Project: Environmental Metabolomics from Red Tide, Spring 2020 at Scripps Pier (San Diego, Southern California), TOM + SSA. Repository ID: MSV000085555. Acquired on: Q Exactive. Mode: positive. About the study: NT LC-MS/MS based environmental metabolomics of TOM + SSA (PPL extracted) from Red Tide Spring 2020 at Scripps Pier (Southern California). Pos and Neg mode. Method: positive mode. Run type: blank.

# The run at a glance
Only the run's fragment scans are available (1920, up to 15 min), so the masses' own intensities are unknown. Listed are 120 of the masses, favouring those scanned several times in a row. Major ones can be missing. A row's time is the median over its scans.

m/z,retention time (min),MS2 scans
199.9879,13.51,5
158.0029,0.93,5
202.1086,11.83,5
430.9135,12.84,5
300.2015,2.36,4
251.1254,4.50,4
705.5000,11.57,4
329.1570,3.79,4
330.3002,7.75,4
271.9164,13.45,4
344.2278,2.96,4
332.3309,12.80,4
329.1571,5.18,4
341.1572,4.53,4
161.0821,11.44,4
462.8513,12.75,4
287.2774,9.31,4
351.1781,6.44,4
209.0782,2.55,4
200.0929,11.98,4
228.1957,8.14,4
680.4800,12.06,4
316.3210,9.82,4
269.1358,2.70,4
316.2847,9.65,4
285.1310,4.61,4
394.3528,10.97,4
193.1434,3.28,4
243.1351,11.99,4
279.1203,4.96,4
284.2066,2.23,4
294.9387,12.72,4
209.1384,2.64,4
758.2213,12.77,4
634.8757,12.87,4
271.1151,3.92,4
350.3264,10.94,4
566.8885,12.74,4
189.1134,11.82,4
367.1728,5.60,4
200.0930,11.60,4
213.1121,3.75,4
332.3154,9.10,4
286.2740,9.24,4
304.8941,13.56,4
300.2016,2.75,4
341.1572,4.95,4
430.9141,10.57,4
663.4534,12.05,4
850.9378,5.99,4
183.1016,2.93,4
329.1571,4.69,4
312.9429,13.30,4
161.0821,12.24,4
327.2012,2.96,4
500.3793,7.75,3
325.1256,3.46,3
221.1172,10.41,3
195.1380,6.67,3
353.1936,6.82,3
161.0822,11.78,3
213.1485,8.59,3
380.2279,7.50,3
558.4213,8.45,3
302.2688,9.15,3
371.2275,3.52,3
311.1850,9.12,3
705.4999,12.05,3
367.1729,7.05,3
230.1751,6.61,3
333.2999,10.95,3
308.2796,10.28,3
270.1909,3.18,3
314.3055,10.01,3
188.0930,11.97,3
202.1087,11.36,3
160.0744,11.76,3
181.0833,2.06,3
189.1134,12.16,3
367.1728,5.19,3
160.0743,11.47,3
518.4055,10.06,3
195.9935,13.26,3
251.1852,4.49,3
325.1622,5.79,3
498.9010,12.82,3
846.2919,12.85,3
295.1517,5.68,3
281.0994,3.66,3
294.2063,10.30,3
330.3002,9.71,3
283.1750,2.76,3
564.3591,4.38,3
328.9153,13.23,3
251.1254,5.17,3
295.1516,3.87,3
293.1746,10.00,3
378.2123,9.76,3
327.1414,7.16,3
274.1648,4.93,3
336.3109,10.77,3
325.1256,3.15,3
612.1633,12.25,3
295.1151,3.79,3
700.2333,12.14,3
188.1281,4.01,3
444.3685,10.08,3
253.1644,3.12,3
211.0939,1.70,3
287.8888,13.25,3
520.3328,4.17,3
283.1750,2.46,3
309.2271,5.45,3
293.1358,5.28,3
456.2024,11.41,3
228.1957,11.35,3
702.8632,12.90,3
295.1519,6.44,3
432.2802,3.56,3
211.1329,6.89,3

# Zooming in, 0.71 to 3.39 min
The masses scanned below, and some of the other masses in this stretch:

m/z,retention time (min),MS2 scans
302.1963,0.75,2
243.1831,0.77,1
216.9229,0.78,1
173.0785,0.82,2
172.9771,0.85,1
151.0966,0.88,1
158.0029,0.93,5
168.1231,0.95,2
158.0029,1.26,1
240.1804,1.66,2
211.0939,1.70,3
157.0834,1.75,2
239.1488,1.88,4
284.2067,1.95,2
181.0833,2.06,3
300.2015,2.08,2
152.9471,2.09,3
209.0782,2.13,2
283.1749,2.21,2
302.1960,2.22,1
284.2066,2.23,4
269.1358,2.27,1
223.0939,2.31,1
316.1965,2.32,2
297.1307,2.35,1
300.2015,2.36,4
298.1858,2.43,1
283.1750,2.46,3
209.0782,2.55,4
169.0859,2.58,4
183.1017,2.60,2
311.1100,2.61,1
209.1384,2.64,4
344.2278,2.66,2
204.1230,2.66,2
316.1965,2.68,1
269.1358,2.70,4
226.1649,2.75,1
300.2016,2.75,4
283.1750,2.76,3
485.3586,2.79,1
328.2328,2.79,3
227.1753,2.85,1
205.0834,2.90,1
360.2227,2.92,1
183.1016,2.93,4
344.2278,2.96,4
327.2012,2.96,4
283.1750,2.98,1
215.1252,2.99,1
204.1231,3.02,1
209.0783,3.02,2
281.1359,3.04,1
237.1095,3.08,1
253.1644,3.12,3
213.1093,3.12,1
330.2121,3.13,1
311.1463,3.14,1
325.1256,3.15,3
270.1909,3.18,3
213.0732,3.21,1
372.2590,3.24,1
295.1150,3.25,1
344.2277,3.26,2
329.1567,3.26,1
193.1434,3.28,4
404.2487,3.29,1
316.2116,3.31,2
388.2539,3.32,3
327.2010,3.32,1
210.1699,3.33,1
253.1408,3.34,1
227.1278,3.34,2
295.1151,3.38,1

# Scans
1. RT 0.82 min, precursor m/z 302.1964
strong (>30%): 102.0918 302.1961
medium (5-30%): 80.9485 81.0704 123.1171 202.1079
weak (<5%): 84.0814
Ion C15H28NO5+, likely [M+H]+ of C15H27NO5; structure open. Estimated probability 0.95.
Structure candidates for C15H27NO5 [M+H]+, most likely first: CC1(C)CC(OC(=O)CCC(=O)O)CC(C)(C)N1CCO 0.55; CC1(C)CC(O)CC(C)(C)N1CCOC(=O)CCC(=O)O 0.07; CCON1C(C)(C)CC(OC(=O)CCC(=O)O)CC1(C)C 0.03; not listed 0.35
Peak assignments: 81.0704 = C6H9+; 84.0814 = C5H10N+; 102.0918 = C5H12NO+; 123.1171 = C9H15+ (C6H13NO5 lost); 202.1079 = C9H16NO4+ (C6H12O lost); 302.1961 = precursor

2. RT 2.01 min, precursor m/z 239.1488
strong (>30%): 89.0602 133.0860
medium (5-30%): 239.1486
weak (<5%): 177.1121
Ion formula C10H23O6+; adduct and structure open. Estimated probability 1.00. Class: Organooxygen compounds. Possibly formed in the source.
Peak assignments: 89.0602 = C4H9O2+ (C6H14O4 lost); 133.0860 = C6H13O3+ (C4H10O3 lost); 177.1121 = C8H17O4+ (C2H6O2 lost); 239.1486 = precursor

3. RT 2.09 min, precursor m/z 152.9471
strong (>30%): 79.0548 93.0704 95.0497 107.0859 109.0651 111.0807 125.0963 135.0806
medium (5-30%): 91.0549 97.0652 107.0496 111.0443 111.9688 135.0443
Not annotated.

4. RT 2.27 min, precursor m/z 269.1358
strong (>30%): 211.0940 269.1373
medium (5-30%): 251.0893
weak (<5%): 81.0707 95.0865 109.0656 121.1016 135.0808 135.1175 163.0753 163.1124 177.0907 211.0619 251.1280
Ion C12H22NaO5+, likely [M+Na]+ of C12H22O5; structure open. Estimated probability 0.85.
Peak assignments: 81.0707 = C6H9+ (C6H13NaO5 lost); 95.0865 = C7H11+ (C5H11NaO5 lost); 109.0656 = C7H9O+; 121.1016 = C9H13+; 135.0808 = C9H11O+; 135.1175 = C10H15+; 163.0753 = C10H11O2+; 163.1124 = C11H15O+; 177.0907 = C11H13O2+; 211.0940 = C9H16NaO4+ (C3H6O lost); 269.1373 = precursor

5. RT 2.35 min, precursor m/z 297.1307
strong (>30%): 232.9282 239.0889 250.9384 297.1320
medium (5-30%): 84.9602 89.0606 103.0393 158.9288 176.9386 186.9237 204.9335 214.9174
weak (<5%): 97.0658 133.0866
Likely inorganic or metal-containing ion. Estimated probability 0.80.

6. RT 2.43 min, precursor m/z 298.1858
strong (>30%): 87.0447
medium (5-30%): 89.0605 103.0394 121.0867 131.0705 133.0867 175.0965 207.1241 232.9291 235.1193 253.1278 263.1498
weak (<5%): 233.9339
Ion C12H28NO7+, likely [M+NH4]+ of C12H24O7; structure open. Estimated probability 0.89.
Structure candidates for C12H24O7 [M+NH4]+, most likely first: CCOC(=O)COCCOCCOCCOCCO 0.48; not listed 0.52
Peak assignments: 87.0447 = C4H7O2+; 89.0605 = C4H9O2+; 103.0394 = C4H7O3+; 121.0867 = C5H13O3+ (C7H15NO4 lost); 131.0705 = C6H11O3+; 133.0867 = C6H13O3+ (C6H15NO4 lost); 207.1241 = C9H19O5+ (C3H9NO2 lost); 235.1193 = C10H19O6+; 263.1498 = C12H23O6+ (H2O + NH3 lost)

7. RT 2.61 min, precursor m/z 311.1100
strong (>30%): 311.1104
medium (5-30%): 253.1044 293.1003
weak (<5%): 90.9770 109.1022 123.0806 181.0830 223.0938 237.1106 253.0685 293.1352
Ion formula probably C13H20NaO7+.

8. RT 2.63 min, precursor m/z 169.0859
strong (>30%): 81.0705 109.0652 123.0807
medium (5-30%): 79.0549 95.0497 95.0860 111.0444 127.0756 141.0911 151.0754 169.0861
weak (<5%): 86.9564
Level 3: related to the [M+H-H2O]+ ion of 3-hydroxy-4,6-nonadienoic acid, CCC=CC=CC(O)CC(=O)O, with +O (+15.9949 Da). Ion formula C9H13O3+. Treat the relationship as a lead only.
Peak assignments: 79.0549 = C6H7+ (C3H6O3 lost); 81.0705 = C6H9+ (C3H4O3 lost); 95.0497 = C6H7O+ (C3H6O2 lost); 109.0652 = C7H9O+ (C2H4O2 lost); 111.0444 = C6H7O2+ (C3H6O lost); 123.0807 = C8H11O+ (CH2O2 lost); 127.0756 = C7H11O2+ (C2H2O lost); 151.0754 = C9H11O2+ (H2O lost); 169.0861 = precursor

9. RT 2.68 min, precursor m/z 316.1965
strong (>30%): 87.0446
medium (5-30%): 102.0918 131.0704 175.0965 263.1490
Ion formula C12H30NO8+; adduct and structure open. This ion alone may not settle the call. Estimated probability 0.93.
Peak assignments: 87.0446 = C4H7O2+; 102.0918 = C5H12NO+; 131.0704 = C6H11O3+; 263.1490 = C12H23O6+ (2 H2O + NH3 lost)

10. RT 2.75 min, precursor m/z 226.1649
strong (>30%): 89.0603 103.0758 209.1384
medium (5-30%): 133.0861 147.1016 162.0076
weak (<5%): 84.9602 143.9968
[M+NH4]+ of C9H20O5, probably COCCOCCOCCOCCO. Estimated probability 0.81. Class: Organooxygen compounds.
Structure candidates for C9H20O5 [M+NH4]+, most likely first: COCCOCCOCCOCCO 0.81; not listed 0.19
Peak assignments: 89.0603 = C4H9O2+; 103.0758 = C5H11O2+; 133.0861 = C6H13O3+; 147.1016 = C7H15O3+; 209.1384 = C9H21O5+ (NH3 lost)

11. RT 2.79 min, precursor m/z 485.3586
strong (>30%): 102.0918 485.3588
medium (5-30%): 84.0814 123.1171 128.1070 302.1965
[M+H]+ of C26H48N2O6, probably CC1(C)CC(OC(=O)CCC(=O)OC2CC(C)(C)N(CCO)C(C)(C)C2)CC(C)(C)N1CCO. Estimated probability 0.72. Class: Piperidines.
Structure candidates for C26H48N2O6 [M+H]+, most likely first: CC1(C)CC(OC(=O)CCC(=O)OC2CC(C)(C)N(CCO)C(C)(C)C2)CC(C)(C)N1CCO 0.72; CCON1C(C)(C)CC(OC(=O)CCC(=O)OC2CC(C)(C)N(OCC)C(C)(C)C2)CC1(C)C 0.04; not listed 0.24
Peak assignments: 84.0814 = C5H10N+ tetrahydropyridinium (piperidine type); 102.0918 = C5H12NO+; 123.1171 = C9H15+; 128.1070 = C7H14NO+; 302.1965 = C15H28NO5+ (C11H21NO lost); 485.3588 = precursor

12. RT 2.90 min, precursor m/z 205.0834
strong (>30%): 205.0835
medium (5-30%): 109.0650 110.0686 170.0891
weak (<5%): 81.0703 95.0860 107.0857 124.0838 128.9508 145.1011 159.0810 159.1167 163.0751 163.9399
Ion formula C10H14NaO3+; adduct and structure open. This ion alone may not settle the call.

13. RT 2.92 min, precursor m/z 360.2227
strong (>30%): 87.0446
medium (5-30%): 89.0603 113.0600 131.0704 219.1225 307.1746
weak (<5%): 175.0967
Ion formula probably C14H34NO9+. This ion alone may not settle the call. Estimated probability 0.51.
Peak assignments: 87.0446 = C4H7O2+; 89.0603 = C4H9O2+; 113.0600 = C6H9O2+; 131.0704 = C6H11O3+; 175.0967 = C8H15O4+

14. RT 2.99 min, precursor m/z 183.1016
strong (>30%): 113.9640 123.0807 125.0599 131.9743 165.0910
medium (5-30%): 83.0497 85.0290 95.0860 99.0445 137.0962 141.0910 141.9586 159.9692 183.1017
Ion C10H15O3+, likely [M+H]+ of C10H14O3; structure open. Estimated probability 0.78.
Peak assignments: 83.0497 = C5H7O+ (C5H8O2 lost); 85.0290 = C4H5O2+ (C6H10O lost); 95.0860 = C7H11+ (C3H4O3 lost); 99.0445 = C5H7O2+ (C5H8O lost); 123.0807 = C8H11O+ (C2H4O2 lost); 125.0599 = C7H9O2+ (C3H6O lost); 137.0962 = C9H13O+ (CH2O2 lost); 141.0910 = C8H13O2+ (C2H2O lost); 165.0910 = C10H13O2+ (H2O lost); 183.1017 = precursor

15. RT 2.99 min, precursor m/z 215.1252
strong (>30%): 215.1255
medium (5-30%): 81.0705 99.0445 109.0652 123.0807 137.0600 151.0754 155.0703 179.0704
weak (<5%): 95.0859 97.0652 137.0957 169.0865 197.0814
Ion C9H20NaO4+, likely [M+Na]+ of C9H20O4; structure open. This ion alone may not settle the call. Estimated probability 0.77.
Peak assignments: 81.0705 = C6H9+; 95.0859 = C7H11+; 97.0652 = C6H9O+; 99.0445 = C5H7O2+; 109.0652 = C7H9O+; 123.0807 = C8H11O+; 137.0957 = C9H13O+; 215.1255 = precursor

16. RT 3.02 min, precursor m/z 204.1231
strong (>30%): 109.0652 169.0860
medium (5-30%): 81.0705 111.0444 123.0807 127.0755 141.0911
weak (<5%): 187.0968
Ion formula C9H18NO4+; adduct and structure open. Estimated probability 1.00. Class: Lactones.
Peak assignments: 81.0705 = C6H9+ (C3H9NO4 lost); 109.0652 = C7H9O+; 111.0444 = C6H7O2+; 123.0807 = C8H11O+; 127.0755 = C7H11O2+ (C2H7NO2 lost); 141.0911 = C8H13O2+ (CH5NO2 lost); 169.0860 = C9H13O3+ (H2O + NH3 lost); 187.0968 = C9H15O4+ (NH3 lost)

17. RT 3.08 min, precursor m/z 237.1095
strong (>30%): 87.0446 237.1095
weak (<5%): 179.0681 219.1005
Ion C11H18NaO4+, likely [M+Na]+ of C11H18O4; structure open. Estimated probability 0.77.
Peak assignments: 87.0446 = C4H7O2+ (C7H11NaO2 lost); 179.0681 = C8H12NaO3+ (C3H6O lost); 219.1005 = C11H16NaO3+ (H2O lost); 237.1095 = precursor

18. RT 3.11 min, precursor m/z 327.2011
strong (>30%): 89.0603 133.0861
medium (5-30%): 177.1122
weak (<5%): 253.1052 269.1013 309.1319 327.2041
Ion formula C14H31O8+; adduct and structure open. Estimated probability 1.00. Class: Organooxygen compounds.
Peak assignments: 89.0603 = C4H9O2+; 133.0861 = C6H13O3+ (C8H18O5 lost); 177.1122 = C8H17O4+ (C6H14O4 lost); 327.2041 = precursor

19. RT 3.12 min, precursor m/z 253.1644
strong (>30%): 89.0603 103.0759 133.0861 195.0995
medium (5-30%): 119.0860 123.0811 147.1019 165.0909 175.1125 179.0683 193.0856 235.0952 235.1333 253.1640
[M+H]+ of C11H24O6; a weak lead is 2,5,8,11,14-Pentaoxahexadecan-16-ol, COCCOCCOCCOCCOCCO or something close to it. A better scan would help confirm this. Estimated probability 0.52.
Structure candidates for C11H24O6 [M+H]+, most likely first: 2,5,8,11,14-Pentaoxahexadecan-16-ol, COCCOCCOCCOCCOCCO 0.10; not listed 0.90
Peak assignments: 89.0603 = C4H9O2+ (C7H16O4 lost); 103.0759 = C5H11O2+ (C6H14O4 lost); 119.0860 = C9H11+; 123.0811 = C8H11O+; 133.0861 = C6H13O3+ (C5H12O3 lost); 147.1019 = C7H15O3+ (C4H10O3 lost); 165.0909 = C10H13O2+; 253.1640 = precursor

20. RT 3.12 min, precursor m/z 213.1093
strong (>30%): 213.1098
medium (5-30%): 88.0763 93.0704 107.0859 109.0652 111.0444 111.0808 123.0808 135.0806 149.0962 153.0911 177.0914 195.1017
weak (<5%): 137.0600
Ion formula C9H18NaO4+; adduct and structure open. This ion alone may not settle the call. Estimated probability 0.93.
Peak assignments: 93.0704 = C7H9+; 107.0859 = C8H11+; 109.0652 = C7H9O+; 111.0444 = C6H7O2+; 111.0808 = C7H11O+; 123.0808 = C8H11O+; 135.0806 = C9H11O+; 153.0911 = C9H13O2+; 213.1098 = precursor

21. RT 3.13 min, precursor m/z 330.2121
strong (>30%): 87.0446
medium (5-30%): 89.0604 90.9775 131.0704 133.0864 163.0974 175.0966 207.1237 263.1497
Low-mass fragments fit 133.0864 C6H13O3+, 89.0604 C4H9O2+, 87.0446 C4H7O2+.

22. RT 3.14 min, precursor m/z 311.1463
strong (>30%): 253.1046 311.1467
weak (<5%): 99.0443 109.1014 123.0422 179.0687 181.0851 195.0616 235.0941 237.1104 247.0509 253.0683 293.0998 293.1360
Ion C14H24NaO6+, likely [M+Na]+ of C14H24O6; structure open. Estimated probability 0.92.
Peak assignments: 99.0443 = C5H7O2+; 109.1014 = C8H13+; 123.0422 = C5H8NaO2+ (C9H16O4 lost); 179.0687 = C8H12NaO3+ (C6H12O3 lost); 181.0851 = C8H14NaO3+ (C6H10O3 lost); 235.0941 = C11H16NaO4+ (C3H8O2 lost); 237.1104 = C11H18NaO4+ (C3H6O2 lost); 253.0683 = C10H14NaO6+ (C4H10 lost); 253.1046 = C11H18NaO5+ (C3H6O lost); 293.1360 = C14H22NaO5+ (H2O lost); 311.1467 = precursor

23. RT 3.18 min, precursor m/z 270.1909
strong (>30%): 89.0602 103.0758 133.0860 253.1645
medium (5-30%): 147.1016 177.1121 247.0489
Appears at about the same time as scan 19, and the two masses fit one molecule, C11H24O6, as [M+H]+ there and [M+NH4]+ here. [M+NH4]+ of C11H24O6: 2,5,8,11,14-Pentaoxahexadecan-16-ol, COCCOCCOCCOCCOCCO. Estimated probability 0.95.
Structure candidates for C11H24O6 [M+NH4]+, most likely first: 2,5,8,11,14-Pentaoxahexadecan-16-ol, COCCOCCOCCOCCOCCO 0.95; not listed 0.05
Peak assignments: 89.0602 = C4H9O2+; 103.0758 = C5H11O2+; 133.0860 = C6H13O3+; 147.1016 = C7H15O3+; 177.1121 = C8H17O4+; 253.1645 = C11H25O6+ (NH3 lost)

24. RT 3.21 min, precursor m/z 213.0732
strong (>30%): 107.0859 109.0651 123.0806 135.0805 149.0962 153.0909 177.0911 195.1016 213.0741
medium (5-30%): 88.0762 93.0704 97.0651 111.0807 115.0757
Ion C8H14NaO5+, likely [M+Na]+ of C8H14O5; structure open. Estimated probability 0.78.
Peak assignments: 93.0704 = C7H9+; 97.0651 = C6H9O+ (C2H5NaO4 lost); 109.0651 = C7H9O+; 111.0807 = C7H11O+ (CH3NaO4 lost); 115.0757 = C6H11O2+ (C2H3NaO3 lost); 213.0741 = precursor

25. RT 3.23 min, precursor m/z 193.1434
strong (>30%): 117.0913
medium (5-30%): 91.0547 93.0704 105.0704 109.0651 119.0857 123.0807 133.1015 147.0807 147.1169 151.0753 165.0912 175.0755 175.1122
Ion C9H21O4+, likely [M+H]+ of C9H20O4; structure open. Estimated probability 0.95.
Peak assignments: 91.0547 = C7H7+; 93.0704 = C7H9+; 105.0704 = C8H9+; 109.0651 = C7H9O+; 117.0913 = C6H13O2+ (C3H8O2 lost); 123.0807 = C8H11O+

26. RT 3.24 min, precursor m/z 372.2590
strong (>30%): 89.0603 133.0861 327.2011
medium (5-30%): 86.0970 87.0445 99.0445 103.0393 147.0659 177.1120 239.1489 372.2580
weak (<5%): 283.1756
Ion C16H38NO8+, likely [M+NH4]+ of C16H34O8; structure open. Estimated probability 0.86.
Peak assignments: 87.0445 = C4H7O2+; 89.0603 = C4H9O2+; 99.0445 = C5H7O2+; 103.0393 = C4H7O3+; 133.0861 = C6H13O3+; 147.0659 = C6H11O4+; 177.1120 = C8H17O4+; 239.1489 = C10H23O6+ (C6H15NO2 lost); 283.1756 = C12H27O7+ (C4H11NO lost); 372.2580 = precursor

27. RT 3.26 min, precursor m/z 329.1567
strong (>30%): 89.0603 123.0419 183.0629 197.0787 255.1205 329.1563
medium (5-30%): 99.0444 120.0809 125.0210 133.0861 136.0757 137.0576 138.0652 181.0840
Low-mass fragments fit 133.0861 C6H13O3+, 120.0809 C8H10N+, 99.0444 C5H7O2+, 89.0603 C4H9O2+.

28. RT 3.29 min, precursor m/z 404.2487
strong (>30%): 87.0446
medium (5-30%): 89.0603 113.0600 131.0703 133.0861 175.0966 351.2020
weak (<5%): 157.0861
Low-mass fragments fit 133.0861 C6H13O3+, 131.0703 C6H11O3+, 113.0600 C6H9O2+, 89.0603 C4H9O2+, 87.0446 C4H7O2+.

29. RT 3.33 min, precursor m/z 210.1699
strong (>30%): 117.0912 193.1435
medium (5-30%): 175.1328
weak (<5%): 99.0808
Appears at about the same time as scan 25, and the two masses fit one molecule, C9H20O4, as [M+H]+ there and [M+NH4]+ here. So this ion is probably C9H24NO4+.
Structure candidates for C9H20O4 [M+NH4]+, most likely first: 1-[2-(2-hydroxypropoxy)propoxy]propan-2-ol, CC(O)COCC(C)OCC(C)O 0.12; 3-[3-(3-hydroxypropoxy)propoxy]propan-1-ol, OCCCOCCCOCCCO 0.08; not listed 0.80
Peak assignments: 99.0808 = C6H11O+; 117.0912 = C6H13O2+; 175.1328 = C9H19O3+ (H2O + NH3 lost); 193.1435 = C9H21O4+ (NH3 lost)

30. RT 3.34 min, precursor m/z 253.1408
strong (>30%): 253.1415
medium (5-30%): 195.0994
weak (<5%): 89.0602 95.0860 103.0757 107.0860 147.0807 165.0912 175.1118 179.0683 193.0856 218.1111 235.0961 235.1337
Ion formula C12H22NaO4+; adduct and structure open. Estimated probability 0.94.
Peak assignments: 89.0602 = C4H9O2+ (C8H13NaO2 lost); 95.0860 = C7H11+ (C5H11NaO4 lost); 103.0757 = C5H11O2+ (C7H11NaO2 lost); 107.0860 = C8H11+; 147.0807 = C10H11O+; 165.0912 = C10H13O2+; 175.1118 = C12H15O+; 179.0683 = C8H12NaO3+ (C4H10O lost); 195.0994 = C9H16NaO3+ (C3H6O lost); 253.1415 = precursor

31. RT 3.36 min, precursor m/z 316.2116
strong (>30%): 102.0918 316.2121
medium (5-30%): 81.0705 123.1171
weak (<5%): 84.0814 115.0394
Ion C16H30NO5+, likely [M+H]+ of C16H29NO5; structure open. Estimated probability 0.91. Class: Fatty Acyls.
Structure candidates for C16H29NO5 [M+H]+, most likely first: COC(=O)CCC(=O)OCCN1C(C)(C)CC(O)CC1(C)C 0.11; CC1(C)CC(OC(=O)CCCC(=O)O)CC(C)(C)N1CCO (in silico) 0.03; COC(=O)CCC(=O)OC1CC(C)(C)N(CCO)C(C)(C)C1 (in silico) 0.03; not listed 0.83
Peak assignments: 81.0705 = C6H9+; 84.0814 = C5H10N+; 102.0918 = C5H12NO+; 115.0394 = C5H7O3+; 123.1171 = C9H15+ (C7H15NO5 lost); 316.2121 = precursor

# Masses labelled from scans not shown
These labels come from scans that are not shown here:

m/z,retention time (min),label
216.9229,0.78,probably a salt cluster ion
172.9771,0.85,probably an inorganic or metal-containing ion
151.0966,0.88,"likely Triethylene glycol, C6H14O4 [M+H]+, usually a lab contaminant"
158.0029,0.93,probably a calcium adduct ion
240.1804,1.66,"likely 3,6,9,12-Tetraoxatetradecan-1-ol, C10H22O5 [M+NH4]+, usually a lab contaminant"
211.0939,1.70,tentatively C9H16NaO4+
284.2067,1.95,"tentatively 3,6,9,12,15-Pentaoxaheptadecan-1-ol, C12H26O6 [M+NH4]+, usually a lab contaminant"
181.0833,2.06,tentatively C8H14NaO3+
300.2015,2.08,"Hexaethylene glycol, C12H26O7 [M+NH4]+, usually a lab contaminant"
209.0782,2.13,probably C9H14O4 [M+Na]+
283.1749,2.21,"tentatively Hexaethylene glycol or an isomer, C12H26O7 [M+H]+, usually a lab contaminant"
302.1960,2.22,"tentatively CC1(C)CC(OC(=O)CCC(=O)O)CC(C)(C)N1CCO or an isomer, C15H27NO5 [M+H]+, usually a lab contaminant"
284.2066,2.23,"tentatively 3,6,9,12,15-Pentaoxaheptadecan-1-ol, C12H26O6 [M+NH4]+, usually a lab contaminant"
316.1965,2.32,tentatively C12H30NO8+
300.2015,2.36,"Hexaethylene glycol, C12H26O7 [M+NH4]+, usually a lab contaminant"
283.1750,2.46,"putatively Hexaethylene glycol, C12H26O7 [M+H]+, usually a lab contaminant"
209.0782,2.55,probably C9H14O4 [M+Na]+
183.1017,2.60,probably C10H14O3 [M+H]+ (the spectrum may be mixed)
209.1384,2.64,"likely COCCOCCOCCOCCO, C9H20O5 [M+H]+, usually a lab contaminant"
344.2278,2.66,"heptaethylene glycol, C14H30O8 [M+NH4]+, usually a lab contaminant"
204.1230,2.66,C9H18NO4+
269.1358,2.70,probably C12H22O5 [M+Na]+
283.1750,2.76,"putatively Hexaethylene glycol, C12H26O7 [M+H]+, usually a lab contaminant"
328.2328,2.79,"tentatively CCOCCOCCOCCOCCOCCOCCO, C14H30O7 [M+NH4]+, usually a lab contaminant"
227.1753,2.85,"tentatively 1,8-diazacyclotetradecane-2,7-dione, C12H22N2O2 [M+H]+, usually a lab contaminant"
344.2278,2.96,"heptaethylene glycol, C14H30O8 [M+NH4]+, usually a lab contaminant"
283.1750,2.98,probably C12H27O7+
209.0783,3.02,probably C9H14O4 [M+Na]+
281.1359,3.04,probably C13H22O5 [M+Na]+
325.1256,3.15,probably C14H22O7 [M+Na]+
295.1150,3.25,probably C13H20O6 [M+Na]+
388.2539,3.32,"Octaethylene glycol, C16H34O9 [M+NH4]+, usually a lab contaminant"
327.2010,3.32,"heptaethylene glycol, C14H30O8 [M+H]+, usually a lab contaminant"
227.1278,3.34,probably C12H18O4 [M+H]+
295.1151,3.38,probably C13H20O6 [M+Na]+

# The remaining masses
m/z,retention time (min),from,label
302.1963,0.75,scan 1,probably C15H27NO5 [M+H]+
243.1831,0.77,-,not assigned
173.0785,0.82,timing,"probably [M+Na]+ of the molecule that gives 151.0966 (likely Triethylene glycol), usually a lab contaminant"
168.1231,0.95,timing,"probably [M+NH4]+ of the molecule that gives 151.0966 (likely Triethylene glycol), usually a lab contaminant"
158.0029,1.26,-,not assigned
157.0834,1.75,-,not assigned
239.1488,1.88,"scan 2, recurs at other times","C10H23O6+ (perhaps background, or a peak's tail)"
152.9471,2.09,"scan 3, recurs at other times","not assigned (perhaps background, or a peak's tail)"
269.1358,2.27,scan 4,probably C12H22O5 [M+Na]+
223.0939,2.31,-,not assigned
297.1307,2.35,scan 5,probably an inorganic or metal-containing ion
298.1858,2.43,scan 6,probably C12H24O7 [M+NH4]+
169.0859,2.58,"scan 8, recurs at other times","C9H13O3+ (perhaps background, or a peak's tail)"
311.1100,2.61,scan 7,tentatively C13H20NaO7+
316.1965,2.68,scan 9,probably C12H30NO8+
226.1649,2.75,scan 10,"likely COCCOCCOCCOCCO, C9H20O5 [M+NH4]+, usually a lab contaminant"
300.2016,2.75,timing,"probably [M+NH4]+ of the molecule that gives 283.1750 (putatively Hexaethylene glycol), usually a lab contaminant"
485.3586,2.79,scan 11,"likely CC1(C)CC(OC(=O)CCC(=O)OC2CC(C)(C)N(CCO)C(C)(C)C2)CC(C)(C)N1CCO, C26H48N2O6 [M+H]+, usually a lab contaminant"
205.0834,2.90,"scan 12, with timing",probably [M+Na]+ of the molecule that gives 183.1016 (C10H14O3)
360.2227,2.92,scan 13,tentatively C14H34NO9+
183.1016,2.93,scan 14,probably C10H14O3 [M+H]+
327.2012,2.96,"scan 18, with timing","probably [M+H]+ of the molecule that gives 344.2278 (heptaethylene glycol), usually a lab contaminant"
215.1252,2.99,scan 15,probably C9H20O4 [M+Na]+
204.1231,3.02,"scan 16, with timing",probably [M+NH4]+ of the molecule that gives 209.0783 (C9H14O4)
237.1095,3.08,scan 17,probably C11H18O4 [M+Na]+
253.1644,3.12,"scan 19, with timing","probably [M+H]+ of the molecule that gives 270.1909 (2,5,8,11,14-Pentaoxahexadecan-16-ol), usually a lab contaminant"
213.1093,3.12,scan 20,probably C9H18NaO4+
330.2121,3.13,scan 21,not assigned
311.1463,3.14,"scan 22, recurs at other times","probably C14H24O6 [M+Na]+ (perhaps background, or a peak's tail)"
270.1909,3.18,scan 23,"2,5,8,11,14-Pentaoxahexadecan-16-ol, C11H24O6 [M+NH4]+, usually a lab contaminant"
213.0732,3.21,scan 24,probably C8H14O5 [M+Na]+
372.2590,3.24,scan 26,probably C16H34O8 [M+NH4]+
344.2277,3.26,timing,"probably [M+NH4]+ of the molecule that gives 327.2010 (heptaethylene glycol), usually a lab contaminant"
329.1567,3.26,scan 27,not assigned
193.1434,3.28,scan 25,probably C9H20O4 [M+H]+
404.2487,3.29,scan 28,not assigned
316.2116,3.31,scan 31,probably C16H29NO5 [M+H]+
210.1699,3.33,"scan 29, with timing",probably [M+NH4]+ of the molecule that gives 193.1434 (C9H20O4)
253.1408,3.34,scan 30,C12H22NaO4+

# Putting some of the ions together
- At 0.88 min, 3 masses probably come from one molecule, likely Triethylene glycol (C6H14O4), usually a lab contaminant: 151.0966 [M+H]+, 173.0785 [M+Na]+ and 168.1231 [M+NH4]+.
- At 2.76 min, 2 masses probably come from one molecule, putatively Hexaethylene glycol (C12H26O7), usually a lab contaminant: 283.1750 [M+H]+ and 300.2016 [M+NH4]+.
- At 2.93 min, 2 masses probably come from one molecule, C10H14O3: 183.1016 [M+H]+ and 205.0834 [M+Na]+.
- At 2.96 min, 2 masses probably come from one molecule, heptaethylene glycol (C14H30O8), usually a lab contaminant: 344.2278 [M+NH4]+ and 327.2012 [M+H]+.
- At 3.02 min, 2 masses probably come from one molecule, C9H14O4: 209.0783 [M+Na]+ and 204.1231 [M+NH4]+.
- At 3.18 min, 2 masses probably come from one molecule, 2,5,8,11,14-Pentaoxahexadecan-16-ol (C11H24O6), usually a lab contaminant: 270.1909 [M+NH4]+ and 253.1644 [M+H]+.
- At 3.28 min, 2 masses probably come from one molecule, C9H20O4: 193.1434 [M+H]+ and 210.1699 [M+NH4]+.
- At 3.32 min, 2 masses probably come from one molecule, heptaethylene glycol (C14H30O8), usually a lab contaminant: 327.2010 [M+H]+ and 344.2277 [M+NH4]+.